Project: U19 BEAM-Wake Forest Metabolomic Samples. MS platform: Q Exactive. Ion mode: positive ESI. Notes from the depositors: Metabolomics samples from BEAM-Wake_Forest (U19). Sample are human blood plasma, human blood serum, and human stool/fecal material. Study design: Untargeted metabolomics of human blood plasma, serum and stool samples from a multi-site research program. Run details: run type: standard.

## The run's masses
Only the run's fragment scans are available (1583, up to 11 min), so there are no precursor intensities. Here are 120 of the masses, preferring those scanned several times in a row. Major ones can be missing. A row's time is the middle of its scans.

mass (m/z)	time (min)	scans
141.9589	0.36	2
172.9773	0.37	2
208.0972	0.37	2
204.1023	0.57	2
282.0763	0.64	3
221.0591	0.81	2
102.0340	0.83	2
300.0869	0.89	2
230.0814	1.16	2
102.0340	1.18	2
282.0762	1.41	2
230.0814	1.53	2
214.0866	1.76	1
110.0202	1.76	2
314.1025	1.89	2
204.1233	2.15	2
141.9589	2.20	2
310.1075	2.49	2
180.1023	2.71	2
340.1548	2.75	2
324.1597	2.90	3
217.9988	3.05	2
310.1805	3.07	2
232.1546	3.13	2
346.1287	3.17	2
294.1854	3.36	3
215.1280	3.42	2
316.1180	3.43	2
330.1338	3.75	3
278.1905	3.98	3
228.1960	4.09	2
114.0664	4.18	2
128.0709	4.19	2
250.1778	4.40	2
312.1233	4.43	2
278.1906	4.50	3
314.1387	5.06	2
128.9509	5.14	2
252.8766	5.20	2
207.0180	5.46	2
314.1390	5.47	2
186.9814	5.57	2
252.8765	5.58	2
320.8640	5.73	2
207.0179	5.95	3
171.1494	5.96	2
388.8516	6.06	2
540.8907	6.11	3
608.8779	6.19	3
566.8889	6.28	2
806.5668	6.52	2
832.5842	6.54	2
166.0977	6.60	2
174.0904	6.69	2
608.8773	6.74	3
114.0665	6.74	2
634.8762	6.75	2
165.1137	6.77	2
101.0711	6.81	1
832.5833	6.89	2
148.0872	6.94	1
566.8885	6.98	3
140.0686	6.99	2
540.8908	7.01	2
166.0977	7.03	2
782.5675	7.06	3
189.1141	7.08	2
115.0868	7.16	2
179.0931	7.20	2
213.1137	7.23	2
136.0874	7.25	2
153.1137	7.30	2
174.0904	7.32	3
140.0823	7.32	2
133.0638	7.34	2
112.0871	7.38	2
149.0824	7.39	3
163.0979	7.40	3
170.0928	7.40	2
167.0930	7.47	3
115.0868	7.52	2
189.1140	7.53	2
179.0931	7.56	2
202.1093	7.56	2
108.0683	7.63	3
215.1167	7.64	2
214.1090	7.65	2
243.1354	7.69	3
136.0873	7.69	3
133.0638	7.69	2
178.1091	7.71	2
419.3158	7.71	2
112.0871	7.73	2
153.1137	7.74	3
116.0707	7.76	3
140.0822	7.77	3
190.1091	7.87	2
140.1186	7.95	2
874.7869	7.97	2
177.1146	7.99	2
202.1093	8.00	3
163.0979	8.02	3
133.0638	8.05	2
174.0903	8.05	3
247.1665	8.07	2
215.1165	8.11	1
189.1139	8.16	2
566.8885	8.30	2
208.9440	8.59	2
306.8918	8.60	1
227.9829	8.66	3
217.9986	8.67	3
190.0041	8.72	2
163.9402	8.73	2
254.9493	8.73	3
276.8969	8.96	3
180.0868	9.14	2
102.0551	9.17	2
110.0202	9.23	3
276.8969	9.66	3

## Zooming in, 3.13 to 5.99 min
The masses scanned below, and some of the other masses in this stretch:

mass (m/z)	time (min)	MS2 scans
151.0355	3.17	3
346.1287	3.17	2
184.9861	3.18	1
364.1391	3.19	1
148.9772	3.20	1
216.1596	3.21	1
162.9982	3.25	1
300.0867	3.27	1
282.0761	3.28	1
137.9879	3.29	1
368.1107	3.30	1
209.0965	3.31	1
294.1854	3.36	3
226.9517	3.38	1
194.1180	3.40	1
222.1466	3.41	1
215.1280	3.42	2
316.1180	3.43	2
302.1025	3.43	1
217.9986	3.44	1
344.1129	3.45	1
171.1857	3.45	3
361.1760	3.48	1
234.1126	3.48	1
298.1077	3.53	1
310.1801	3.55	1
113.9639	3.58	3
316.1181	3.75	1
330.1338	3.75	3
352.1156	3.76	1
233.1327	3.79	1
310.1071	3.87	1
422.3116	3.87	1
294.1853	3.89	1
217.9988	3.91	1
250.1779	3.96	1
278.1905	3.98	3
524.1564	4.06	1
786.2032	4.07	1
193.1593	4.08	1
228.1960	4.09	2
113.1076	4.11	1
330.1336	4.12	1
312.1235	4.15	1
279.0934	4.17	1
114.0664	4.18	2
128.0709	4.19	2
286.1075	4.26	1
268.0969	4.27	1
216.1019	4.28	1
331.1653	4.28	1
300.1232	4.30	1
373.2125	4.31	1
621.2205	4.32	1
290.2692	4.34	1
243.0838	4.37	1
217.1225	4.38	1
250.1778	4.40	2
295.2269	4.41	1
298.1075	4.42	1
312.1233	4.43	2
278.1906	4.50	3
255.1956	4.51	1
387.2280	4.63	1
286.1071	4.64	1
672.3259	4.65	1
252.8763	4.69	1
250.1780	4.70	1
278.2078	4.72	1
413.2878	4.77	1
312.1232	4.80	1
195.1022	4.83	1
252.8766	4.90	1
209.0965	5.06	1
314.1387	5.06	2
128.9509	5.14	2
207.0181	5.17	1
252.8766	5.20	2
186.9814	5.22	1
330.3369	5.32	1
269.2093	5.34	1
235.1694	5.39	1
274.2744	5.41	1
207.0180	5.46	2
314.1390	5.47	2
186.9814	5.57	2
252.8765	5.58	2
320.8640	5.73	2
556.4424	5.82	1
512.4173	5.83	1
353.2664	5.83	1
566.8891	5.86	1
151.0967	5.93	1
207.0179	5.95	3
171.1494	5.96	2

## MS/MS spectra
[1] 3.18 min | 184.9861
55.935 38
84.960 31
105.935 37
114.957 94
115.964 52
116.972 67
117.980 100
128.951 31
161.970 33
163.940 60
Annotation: Reads as inorganic or metal-containing ion.

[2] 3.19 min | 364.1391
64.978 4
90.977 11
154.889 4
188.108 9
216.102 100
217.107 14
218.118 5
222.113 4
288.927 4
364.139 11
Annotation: Composition C18H22NO7+; not identified further. This scan alone may not settle the call.
Peaks:
188.108 = C12H14NO+
216.102 = C13H14NO2+
218.118 = C13H16NO2+
222.113 = C12H16NO3+
364.139 = C18H22NO7+ precursor

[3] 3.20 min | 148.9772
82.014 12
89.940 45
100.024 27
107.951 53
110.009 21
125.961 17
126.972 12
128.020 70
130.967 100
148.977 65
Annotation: Reads as inorganic or metal-containing ion.

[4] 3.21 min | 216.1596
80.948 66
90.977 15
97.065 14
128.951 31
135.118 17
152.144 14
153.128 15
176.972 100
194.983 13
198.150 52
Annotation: Composition C11H22NO3+; not identified further. Much of the strong signal is not assigned to this ion.

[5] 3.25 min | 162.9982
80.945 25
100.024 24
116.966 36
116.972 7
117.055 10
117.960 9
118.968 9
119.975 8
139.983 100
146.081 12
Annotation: Reads as inorganic or metal-containing ion.

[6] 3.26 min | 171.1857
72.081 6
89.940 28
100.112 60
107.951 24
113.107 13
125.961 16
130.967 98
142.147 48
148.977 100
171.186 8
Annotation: Composition C10H23N2+; not identified further. This scan alone may not settle the call. Much of the strong signal is not assigned to this ion.

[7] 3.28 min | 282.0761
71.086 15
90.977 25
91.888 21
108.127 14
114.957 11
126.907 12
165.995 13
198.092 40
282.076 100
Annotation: Ion formula probably C16H12NO4+. This ion alone may not settle the call.

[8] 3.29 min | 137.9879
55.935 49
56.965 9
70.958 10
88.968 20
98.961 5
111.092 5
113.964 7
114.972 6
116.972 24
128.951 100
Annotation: Reads as inorganic or metal-containing ion.

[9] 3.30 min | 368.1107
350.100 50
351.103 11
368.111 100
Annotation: C18H19NNaO6+; most likely C18H19NO6 as [M+Na]+. No structure assigned. This ion alone may not settle the call.
Peaks:
350.100 = C18H17NNaO5+ (loss of H2O)
368.111 = C18H19NNaO6+ precursor

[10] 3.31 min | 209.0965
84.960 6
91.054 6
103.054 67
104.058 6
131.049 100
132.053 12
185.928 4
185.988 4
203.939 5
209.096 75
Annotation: C15H13O+; most likely C15H12O as [M+H]+. No structure assigned. This scan alone may not settle the call.
Structure candidates for C15H12O [M+H]+, most likely first:
Chalcone, O=C(C=Cc1ccccc1)c1ccccc1: 23%
O=C1CC(c2ccccc2)c2ccccc21: 16%
3,3-diphenylprop-1-en-1-one, O=C=CC(c1ccccc1)c1ccccc1: 5%
other: 56%
Peaks:
91.054 = C7H7+
103.054 = C8H7+
131.049 = C9H7O+ (loss of C6H6)
209.096 = C15H13O+ precursor

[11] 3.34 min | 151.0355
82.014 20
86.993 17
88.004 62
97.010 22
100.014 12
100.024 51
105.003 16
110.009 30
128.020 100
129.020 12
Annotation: Reads as magnesium adduct ion (MgC5H7N2O2+). This scan alone may not settle the call.

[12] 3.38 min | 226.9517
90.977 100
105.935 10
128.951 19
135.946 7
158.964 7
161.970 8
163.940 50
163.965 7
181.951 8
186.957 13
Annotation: Reads as salt cluster ion.

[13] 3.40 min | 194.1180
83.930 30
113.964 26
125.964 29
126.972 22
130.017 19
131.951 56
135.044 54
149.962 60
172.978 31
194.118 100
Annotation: Ion formula probably C11H16NO2+. The call may need more than this one scan. Much of the strong signal is not assigned to this ion.

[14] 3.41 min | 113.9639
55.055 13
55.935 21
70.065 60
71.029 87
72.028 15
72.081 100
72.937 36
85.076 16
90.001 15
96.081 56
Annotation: Reads as iron adduct ion (FeC2H4NO+). This scan alone may not settle the call.

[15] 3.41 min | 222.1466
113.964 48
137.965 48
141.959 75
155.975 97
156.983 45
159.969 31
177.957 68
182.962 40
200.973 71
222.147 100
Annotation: Reads as inorganic or metal-containing ion.

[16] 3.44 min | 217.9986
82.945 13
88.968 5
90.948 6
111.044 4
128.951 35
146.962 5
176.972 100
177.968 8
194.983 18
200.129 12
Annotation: Reads as inorganic or metal-containing ion.

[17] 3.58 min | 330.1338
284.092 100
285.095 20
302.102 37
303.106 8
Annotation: C18H20NO5+; most likely C18H19NO5 as [M+H]+. No structure assigned.
Peaks:
284.092 = C16H14NO4+ (loss of C2H6O)
302.102 = C16H16NO5+ (loss of C2H4)

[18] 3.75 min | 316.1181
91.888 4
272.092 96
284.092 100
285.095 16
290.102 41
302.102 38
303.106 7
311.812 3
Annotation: C17H18NO5+; most likely C17H17NO5 as [M+H]+. No structure assigned.
Peaks:
272.092 = C15H14NO4+ (loss of C2H4O)
284.092 = C16H14NO4+ (loss of CH4O)
290.102 = C15H16NO5+ (loss of C2H2)
302.102 = C16H16NO5+ (loss of CH2)

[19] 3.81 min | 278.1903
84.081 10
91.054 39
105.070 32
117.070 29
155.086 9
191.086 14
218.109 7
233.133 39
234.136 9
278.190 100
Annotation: Level 2: Amitriptyline | C20H23N | [M+H]+ | CN(C)CCC=C1c2ccccc2CCc2ccccc21.
Peaks:
84.081 = C5H10N+
91.054 = C7H7+ benzyl/tropylium
105.070 = C8H9+
117.070 = C9H9+
155.086 = C12H11+
191.086 = C15H11+ (loss of C5H13N)
218.109 = C17H14+•
233.133 = C18H17+ (loss of C2H7N)
278.190 = C20H24N+ precursor

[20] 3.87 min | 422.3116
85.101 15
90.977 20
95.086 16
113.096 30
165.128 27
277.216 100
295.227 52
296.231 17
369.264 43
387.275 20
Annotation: C21H44NO7+; most likely C21H40O7 as [M+NH4]+. No structure assigned. Likely class: Fatty Acyls.
Peaks:
85.101 = C6H13+
95.086 = C7H11+
113.096 = C7H13O+
165.128 = C11H17O+
277.216 = C18H29O2+
295.227 = C18H31O3+
369.264 = C21H37O5+ (loss of 2 H2O + NH3)
387.275 = C21H39O6+ (loss of H2O + NH3)

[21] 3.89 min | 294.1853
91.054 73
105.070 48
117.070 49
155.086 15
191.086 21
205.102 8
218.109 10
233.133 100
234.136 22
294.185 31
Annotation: Composition C20H24NO+; not identified further. Likely class: Dibenzocycloheptenes.
Peaks:
91.054 = C7H7+
105.070 = C8H9+
117.070 = C9H9+
155.086 = C12H11+
191.086 = C15H11+
205.102 = C16H13+ (loss of C4H11NO)
218.109 = C17H14+•
233.133 = C18H17+ (loss of C2H7NO)
294.185 = C20H24NO+ precursor

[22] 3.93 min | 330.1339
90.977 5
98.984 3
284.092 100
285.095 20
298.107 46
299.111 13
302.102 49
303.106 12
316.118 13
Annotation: C18H20NO5+; most likely C18H19NO5 as [M+H]+. No structure assigned.
Peaks:
284.092 = C16H14NO4+ (loss of C2H6O)
298.107 = C17H16NO4+ (loss of CH4O)
302.102 = C16H16NO5+ (loss of C2H4)
316.118 = C17H18NO5+ (loss of CH2)

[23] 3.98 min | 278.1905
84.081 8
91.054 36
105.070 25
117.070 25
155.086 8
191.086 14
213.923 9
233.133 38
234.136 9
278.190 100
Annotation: Composition C20H24N+; not identified further. Likely class: Dibenzocycloheptenes.
Peaks:
84.081 = C5H10N+
91.054 = C7H7+
105.070 = C8H9+
117.070 = C9H9+
155.086 = C12H11+
191.086 = C15H11+ (loss of C5H13N)
233.133 = C18H17+ (loss of C2H7N)
278.190 = C20H24N+ precursor

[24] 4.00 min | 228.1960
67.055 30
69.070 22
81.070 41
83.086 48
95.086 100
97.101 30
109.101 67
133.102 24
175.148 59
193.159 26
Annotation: Composition C13H26NO2+; not identified further. Likely class: Fatty Acyls.
Peaks:
67.055 = C5H7+
69.070 = C5H9+
81.070 = C6H9+
83.086 = C6H11+
95.086 = C7H11+
97.101 = C7H13+
109.101 = C8H13+
133.102 = C10H13+
175.148 = C13H19+ (loss of 2 H2O + NH3)
193.159 = C13H21O+ (loss of H2O + NH3)

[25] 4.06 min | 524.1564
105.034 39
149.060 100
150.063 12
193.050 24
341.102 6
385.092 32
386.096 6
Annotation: Ion formula probably C27H26NO10+.
Structure candidates for C27H22O10 [M+NH4]+, most likely first:
O=C(O)c1ccc(C(=O)OCCOC(=O)c2ccc(C(=O)OCCOC(=O)c3ccccc3)cc2)cc1: 46%
other: 54%
Peaks:
105.034 = C7H5O+
149.060 = C9H9O2+
193.050 = C10H9O4+
341.102 = C19H17O6+
385.092 = C20H17O8+

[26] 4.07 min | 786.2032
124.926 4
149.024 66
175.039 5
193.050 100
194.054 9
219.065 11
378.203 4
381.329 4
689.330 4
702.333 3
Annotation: [M+NH4]+ of C40H32O16; best candidate, uncertain: O=C1OCCOC(=O)c2ccc(cc2)C(=O)OCCOC(=O)c2ccc(cc2)C(=O)OCCOC(=O)c2ccc(cc2)C(=O)OCCOC(=O)c2ccc1cc2.
Structure candidates for C40H32O16 [M+NH4]+, most likely first:
O=C1OCCOC(=O)c2ccc(cc2)C(=O)OCCOC(=O)c2ccc(cc2)C(=O)OCCOC(=O)c2ccc(cc2)C(=O)OCCOC(=O)c2ccc1cc2: 60%
O=C1OCCOC(=O)C2=C=C=C(CC2)C(=O)OCCOC(=O)c2ccc(cc2)C(=O)OCCOC(=O)C2=C=C=C(CC2)C(=O)OCCOC(=O)C2=C=C=C1CC2: 3%
O=C(O)c1ccc(C(=O)OC(OC(=O)c2ccc(C(=O)O)cc2)C2CCC(C(OC(=O)c3ccc(C(=O)O)cc3)OC(=O)c3ccc(C(=O)O)cc3)CC2)cc1: 3%
other: 34%
Peaks:
149.024 = C8H5O3+
175.039 = C10H7O3+
193.050 = C10H9O4+
219.065 = C12H11O4+

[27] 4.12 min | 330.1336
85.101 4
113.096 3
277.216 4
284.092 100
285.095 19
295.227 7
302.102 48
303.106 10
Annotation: C18H20NO5+; most likely C18H19NO5 as [M+H]+. No structure assigned.
Peaks:
284.092 = C16H14NO4+ (loss of C2H6O)
302.102 = C16H16NO5+ (loss of C2H4)

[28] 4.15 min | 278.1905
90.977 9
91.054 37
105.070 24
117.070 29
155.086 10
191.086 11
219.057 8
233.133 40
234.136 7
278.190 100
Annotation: Composition C20H24N+; not identified further.
Peaks:
91.054 = C7H7+
105.070 = C8H9+
117.070 = C9H9+
155.086 = C12H11+
191.086 = C15H11+ (loss of C5H13N)
233.133 = C18H17+ (loss of C2H7N)
278.190 = C20H24N+ precursor

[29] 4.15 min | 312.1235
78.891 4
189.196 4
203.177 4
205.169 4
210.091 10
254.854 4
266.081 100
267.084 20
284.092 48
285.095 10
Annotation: C18H18NO4+; most likely C18H17NO4 as [M+H]+. No structure assigned.
Peaks:
210.091 = C14H12NO+
266.081 = C16H12NO3+ (loss of C2H6O)
284.092 = C16H14NO4+ (loss of C2H4)

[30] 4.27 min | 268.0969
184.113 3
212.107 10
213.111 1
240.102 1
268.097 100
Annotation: Composition C16H14NO3+; not identified further. Likely class: Coumarins and derivatives.
Peaks:
184.113 = C13H14N+ (loss of C3O3)
212.107 = C14H14NO+ (loss of C2O2)
240.102 = C15H14NO2+ (loss of CO)
268.097 = C16H14NO3+ precursor

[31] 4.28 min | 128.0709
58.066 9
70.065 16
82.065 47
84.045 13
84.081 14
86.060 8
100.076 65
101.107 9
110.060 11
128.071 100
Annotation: Composition C6H10NO2+; not identified further.
Structure candidates, most likely first:
Allysine, NC(CCCC=O)C(=O)O as [M+H-H2O]+: 11%
4-amino-5-oxohexanoic acid, CC(=O)C(N)CCC(=O)O as [M+H-H2O]+: 4%
8-oxa-3-azabicyclo[3.2.1]octan-2-one, O=C1NCC2CCC1O2 as [M+H]+: 4%
5-oxo-leucine, CC(C=O)CC(N)C(=O)O as [M+H-H2O]+: 4%
other: 77%
Peaks:
58.066 = C3H8N+ (loss of C3H2O2)
70.065 = C4H8N+ (loss of C2H2O2)
82.065 = C5H8N+ (loss of CH2O2)
84.045 = C4H6NO+ (loss of C2H4O)
84.081 = C5H10N+ (loss of CO2)
86.060 = C4H8NO+ (loss of C2H2O)
100.076 = C5H10NO+ (loss of CO)
110.060 = C6H8NO+ (loss of H2O)
128.071 = C6H10NO2+ precursor

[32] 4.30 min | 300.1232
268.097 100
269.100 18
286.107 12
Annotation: C17H18NO4+; most likely C17H17NO4 as [M+H]+. No structure assigned. Likely class: Coumarins and derivatives.
Structure candidates for C17H17NO4 [M+H]+, most likely first:
COC(=O)c1cc2cc3c4c(c2oc1=O)CCCN4CCC3 (in silico): 20%
other: 80%
Peaks:
268.097 = C16H14NO3+ (loss of CH4O)
286.107 = C16H16NO4+ (loss of CH2)

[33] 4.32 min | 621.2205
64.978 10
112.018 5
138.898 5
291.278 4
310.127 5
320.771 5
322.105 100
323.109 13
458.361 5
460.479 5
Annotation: Comes out with scan 32, and together they fit one molecule, C17H17NO4, as [M+H]+ there and [2M+Na]+ here. The ion is then C34H34N2NaO8+.
Peaks:
310.127 = C13H21NNaO6+
322.105 = C17H17NNaO4+

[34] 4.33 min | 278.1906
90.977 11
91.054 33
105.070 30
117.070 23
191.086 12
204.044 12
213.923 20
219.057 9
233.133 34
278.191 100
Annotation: Composition C20H24N+; not identified further. Likely class: Dibenzocycloheptenes.
Peaks:
91.054 = C7H7+
105.070 = C8H9+
117.070 = C9H9+
191.086 = C15H11+ (loss of C5H13N)
233.133 = C18H17+ (loss of C2H7N)
278.191 = C20H24N+ precursor

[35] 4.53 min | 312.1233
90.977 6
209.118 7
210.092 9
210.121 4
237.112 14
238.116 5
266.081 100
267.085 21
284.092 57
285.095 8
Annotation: Composition C18H18NO4+; not identified further.
Peaks:
210.092 = C14H12NO+
266.081 = C16H12NO3+ (loss of C2H6O)
284.092 = C16H14NO4+ (loss of C2H4)

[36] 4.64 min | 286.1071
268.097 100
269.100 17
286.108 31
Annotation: Composition C16H16NO4+; not identified further. Likely class: Coumarins and derivatives.
Peaks:
268.097 = C16H14NO3+ (loss of H2O)
286.108 = C16H16NO4+ precursor

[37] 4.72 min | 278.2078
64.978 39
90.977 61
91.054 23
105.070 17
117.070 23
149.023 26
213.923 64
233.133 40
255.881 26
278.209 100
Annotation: Unassigned.

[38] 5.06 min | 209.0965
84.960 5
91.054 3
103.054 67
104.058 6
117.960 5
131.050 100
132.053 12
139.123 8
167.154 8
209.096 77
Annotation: C15H13O+; most likely C15H12O as [M+H]+. No structure assigned.
Structure candidates for C15H12O [M+H]+, most likely first:
Chalcone, O=C(C=Cc1ccccc1)c1ccccc1: 12%
O=C1CC(c2ccccc2)c2ccccc21: 12%
3,3-diphenylprop-1-en-1-one, O=C=CC(c1ccccc1)c1ccccc1: 5%
other: 71%
Peaks:
103.054 = C8H7+
131.050 = C9H7O+ (loss of C6H6)
209.096 = C15H13O+ precursor

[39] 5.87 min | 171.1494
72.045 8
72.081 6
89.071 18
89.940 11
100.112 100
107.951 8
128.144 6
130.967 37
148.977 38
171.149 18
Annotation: C9H19N2O+; most likely C9H18N2O as [M+H]+. No structure assigned.
Structure candidates for C9H18N2O [M+H]+, most likely first:
2-amino-N-cyclohexylpropanamide, CC(N)C(=O)NC1CCCCC1: 12%
1-Cyclohexyl-3-ethylurea, CCNC(=O)NC1CCCCC1: 11%
other: 77%
Peaks:
72.045 = C3H6NO+ (loss of C6H13N)
72.081 = C4H10N+ (loss of C5H9NO)
89.071 = C3H9N2O+ (loss of C6H10)
100.112 = C6H14N+ (loss of C3H5NO)
128.144 = C8H18N+ (loss of HNCO)
171.149 = C9H19N2O+ precursor

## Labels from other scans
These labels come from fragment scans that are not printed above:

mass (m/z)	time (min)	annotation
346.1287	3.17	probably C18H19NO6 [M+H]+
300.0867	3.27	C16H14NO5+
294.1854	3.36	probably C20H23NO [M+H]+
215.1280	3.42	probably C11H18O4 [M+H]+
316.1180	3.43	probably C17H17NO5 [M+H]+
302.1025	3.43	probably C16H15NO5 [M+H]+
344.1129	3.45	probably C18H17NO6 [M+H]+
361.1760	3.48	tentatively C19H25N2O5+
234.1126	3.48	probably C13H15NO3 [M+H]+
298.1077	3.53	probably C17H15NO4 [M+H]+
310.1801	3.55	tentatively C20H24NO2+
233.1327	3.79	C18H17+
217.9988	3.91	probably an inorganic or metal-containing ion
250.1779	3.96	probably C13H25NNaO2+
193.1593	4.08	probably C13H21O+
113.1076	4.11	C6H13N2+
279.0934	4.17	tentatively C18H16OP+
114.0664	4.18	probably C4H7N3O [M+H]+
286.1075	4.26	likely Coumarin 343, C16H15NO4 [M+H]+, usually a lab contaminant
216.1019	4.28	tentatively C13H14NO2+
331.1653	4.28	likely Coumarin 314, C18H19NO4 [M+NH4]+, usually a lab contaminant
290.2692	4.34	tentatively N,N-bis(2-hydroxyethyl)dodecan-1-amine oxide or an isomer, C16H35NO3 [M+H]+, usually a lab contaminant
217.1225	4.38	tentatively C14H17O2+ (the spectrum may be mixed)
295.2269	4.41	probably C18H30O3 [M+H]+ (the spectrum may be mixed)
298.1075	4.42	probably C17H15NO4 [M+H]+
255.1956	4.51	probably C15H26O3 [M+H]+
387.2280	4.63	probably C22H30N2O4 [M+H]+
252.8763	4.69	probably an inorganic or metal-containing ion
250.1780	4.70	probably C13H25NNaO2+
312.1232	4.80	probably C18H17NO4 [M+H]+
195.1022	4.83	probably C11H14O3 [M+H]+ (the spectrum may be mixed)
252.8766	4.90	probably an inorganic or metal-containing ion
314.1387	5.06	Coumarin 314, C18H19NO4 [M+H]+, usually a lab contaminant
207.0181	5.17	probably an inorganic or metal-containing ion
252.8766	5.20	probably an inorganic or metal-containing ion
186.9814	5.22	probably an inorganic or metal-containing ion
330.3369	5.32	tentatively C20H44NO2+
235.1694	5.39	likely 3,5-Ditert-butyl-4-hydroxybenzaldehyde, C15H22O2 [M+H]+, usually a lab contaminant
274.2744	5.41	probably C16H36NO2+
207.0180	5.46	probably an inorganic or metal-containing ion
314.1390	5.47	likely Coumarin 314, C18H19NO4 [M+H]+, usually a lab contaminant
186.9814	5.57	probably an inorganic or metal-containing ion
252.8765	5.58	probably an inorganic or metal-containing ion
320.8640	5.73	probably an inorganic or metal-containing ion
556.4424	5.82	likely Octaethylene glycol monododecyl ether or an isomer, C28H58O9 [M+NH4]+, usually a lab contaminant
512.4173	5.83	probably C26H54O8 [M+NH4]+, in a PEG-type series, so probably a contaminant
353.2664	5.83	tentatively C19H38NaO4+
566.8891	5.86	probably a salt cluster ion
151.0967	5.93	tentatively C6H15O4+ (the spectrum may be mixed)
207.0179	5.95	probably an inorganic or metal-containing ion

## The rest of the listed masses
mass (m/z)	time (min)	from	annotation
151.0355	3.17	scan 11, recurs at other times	probably a magnesium adduct ion (perhaps background, or a peak's tail)
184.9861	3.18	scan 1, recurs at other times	probably an inorganic or metal-containing ion (perhaps background, or a peak's tail)
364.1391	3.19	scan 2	probably C18H22NO7+
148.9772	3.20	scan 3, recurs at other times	probably an inorganic or metal-containing ion (perhaps background, or a peak's tail)
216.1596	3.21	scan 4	probably C11H22NO3+ (the spectrum may be mixed)
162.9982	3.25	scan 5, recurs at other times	probably an inorganic or metal-containing ion (perhaps background, or a peak's tail)
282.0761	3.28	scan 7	tentatively C16H12NO4+
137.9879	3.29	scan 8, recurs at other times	probably an inorganic or metal-containing ion (perhaps background, or a peak's tail)
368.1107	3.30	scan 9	probably C18H19NO6 [M+Na]+
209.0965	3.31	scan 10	probably C15H12O [M+H]+
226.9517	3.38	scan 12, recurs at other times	probably a salt cluster ion (perhaps background, or a peak's tail)
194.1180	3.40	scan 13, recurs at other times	tentatively C11H16NO2+ (the spectrum may be mixed) (perhaps background, or a peak's tail)
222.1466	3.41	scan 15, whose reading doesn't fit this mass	unknown
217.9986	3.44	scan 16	probably an inorganic or metal-containing ion
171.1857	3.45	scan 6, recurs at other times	probably C10H23N2+ (the spectrum may be mixed) (perhaps background, or a peak's tail)
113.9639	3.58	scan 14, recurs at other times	probably an iron adduct ion (perhaps background, or a peak's tail)
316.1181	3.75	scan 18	probably C17H17NO5 [M+H]+
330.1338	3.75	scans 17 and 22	probably C18H19NO5 [M+H]+
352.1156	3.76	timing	probably [M+Na]+ of the molecule that gives 330.1338 (C18H19NO5)
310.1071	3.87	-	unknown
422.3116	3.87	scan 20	probably C21H40O7 [M+NH4]+
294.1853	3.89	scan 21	C20H24NO+
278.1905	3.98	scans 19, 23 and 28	putatively Amitriptyline, C20H23N [M+H]+
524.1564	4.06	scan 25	tentatively C27H26NO10+
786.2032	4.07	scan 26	tentatively O=C1OCCOC(=O)c2ccc(cc2)C(=O)OCCOC(=O)c2ccc(cc2)C(=O)OCCOC(=O)c2ccc(cc2)C(=O)OCCOC(=O)c2ccc1cc2, C40H32O16 [M+NH4]+, usually a lab contaminant
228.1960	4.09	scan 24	C13H26NO2+
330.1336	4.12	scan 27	probably C18H19NO5 [M+H]+
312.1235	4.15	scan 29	probably C18H17NO4 [M+H]+
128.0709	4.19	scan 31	C6H10NO2+
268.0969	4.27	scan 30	C16H14NO3+
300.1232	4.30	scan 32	probably C17H17NO4 [M+H]+
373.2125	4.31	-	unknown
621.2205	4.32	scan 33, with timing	probably [2M+Na]+ of the molecule that gives 300.1232 (C17H17NO4)
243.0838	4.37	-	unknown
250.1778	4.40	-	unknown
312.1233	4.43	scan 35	C18H18NO4+
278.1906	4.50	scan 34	C20H24N+
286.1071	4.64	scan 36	C16H16NO4+
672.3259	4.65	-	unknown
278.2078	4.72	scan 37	unknown
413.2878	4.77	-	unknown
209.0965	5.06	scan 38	probably C15H12O [M+H]+
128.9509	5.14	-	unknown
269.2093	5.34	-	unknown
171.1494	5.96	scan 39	probably C9H18N2O [M+H]+

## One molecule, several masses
- At 3.75 min, 2 masses probably come from one molecule, C18H19NO5: 330.1338 [M+H]+ and 352.1156 [M+Na]+.
- At 4.30 min, 2 masses probably come from one molecule, C17H17NO4: 300.1232 [M+H]+ and 621.2205 [2M+Na]+.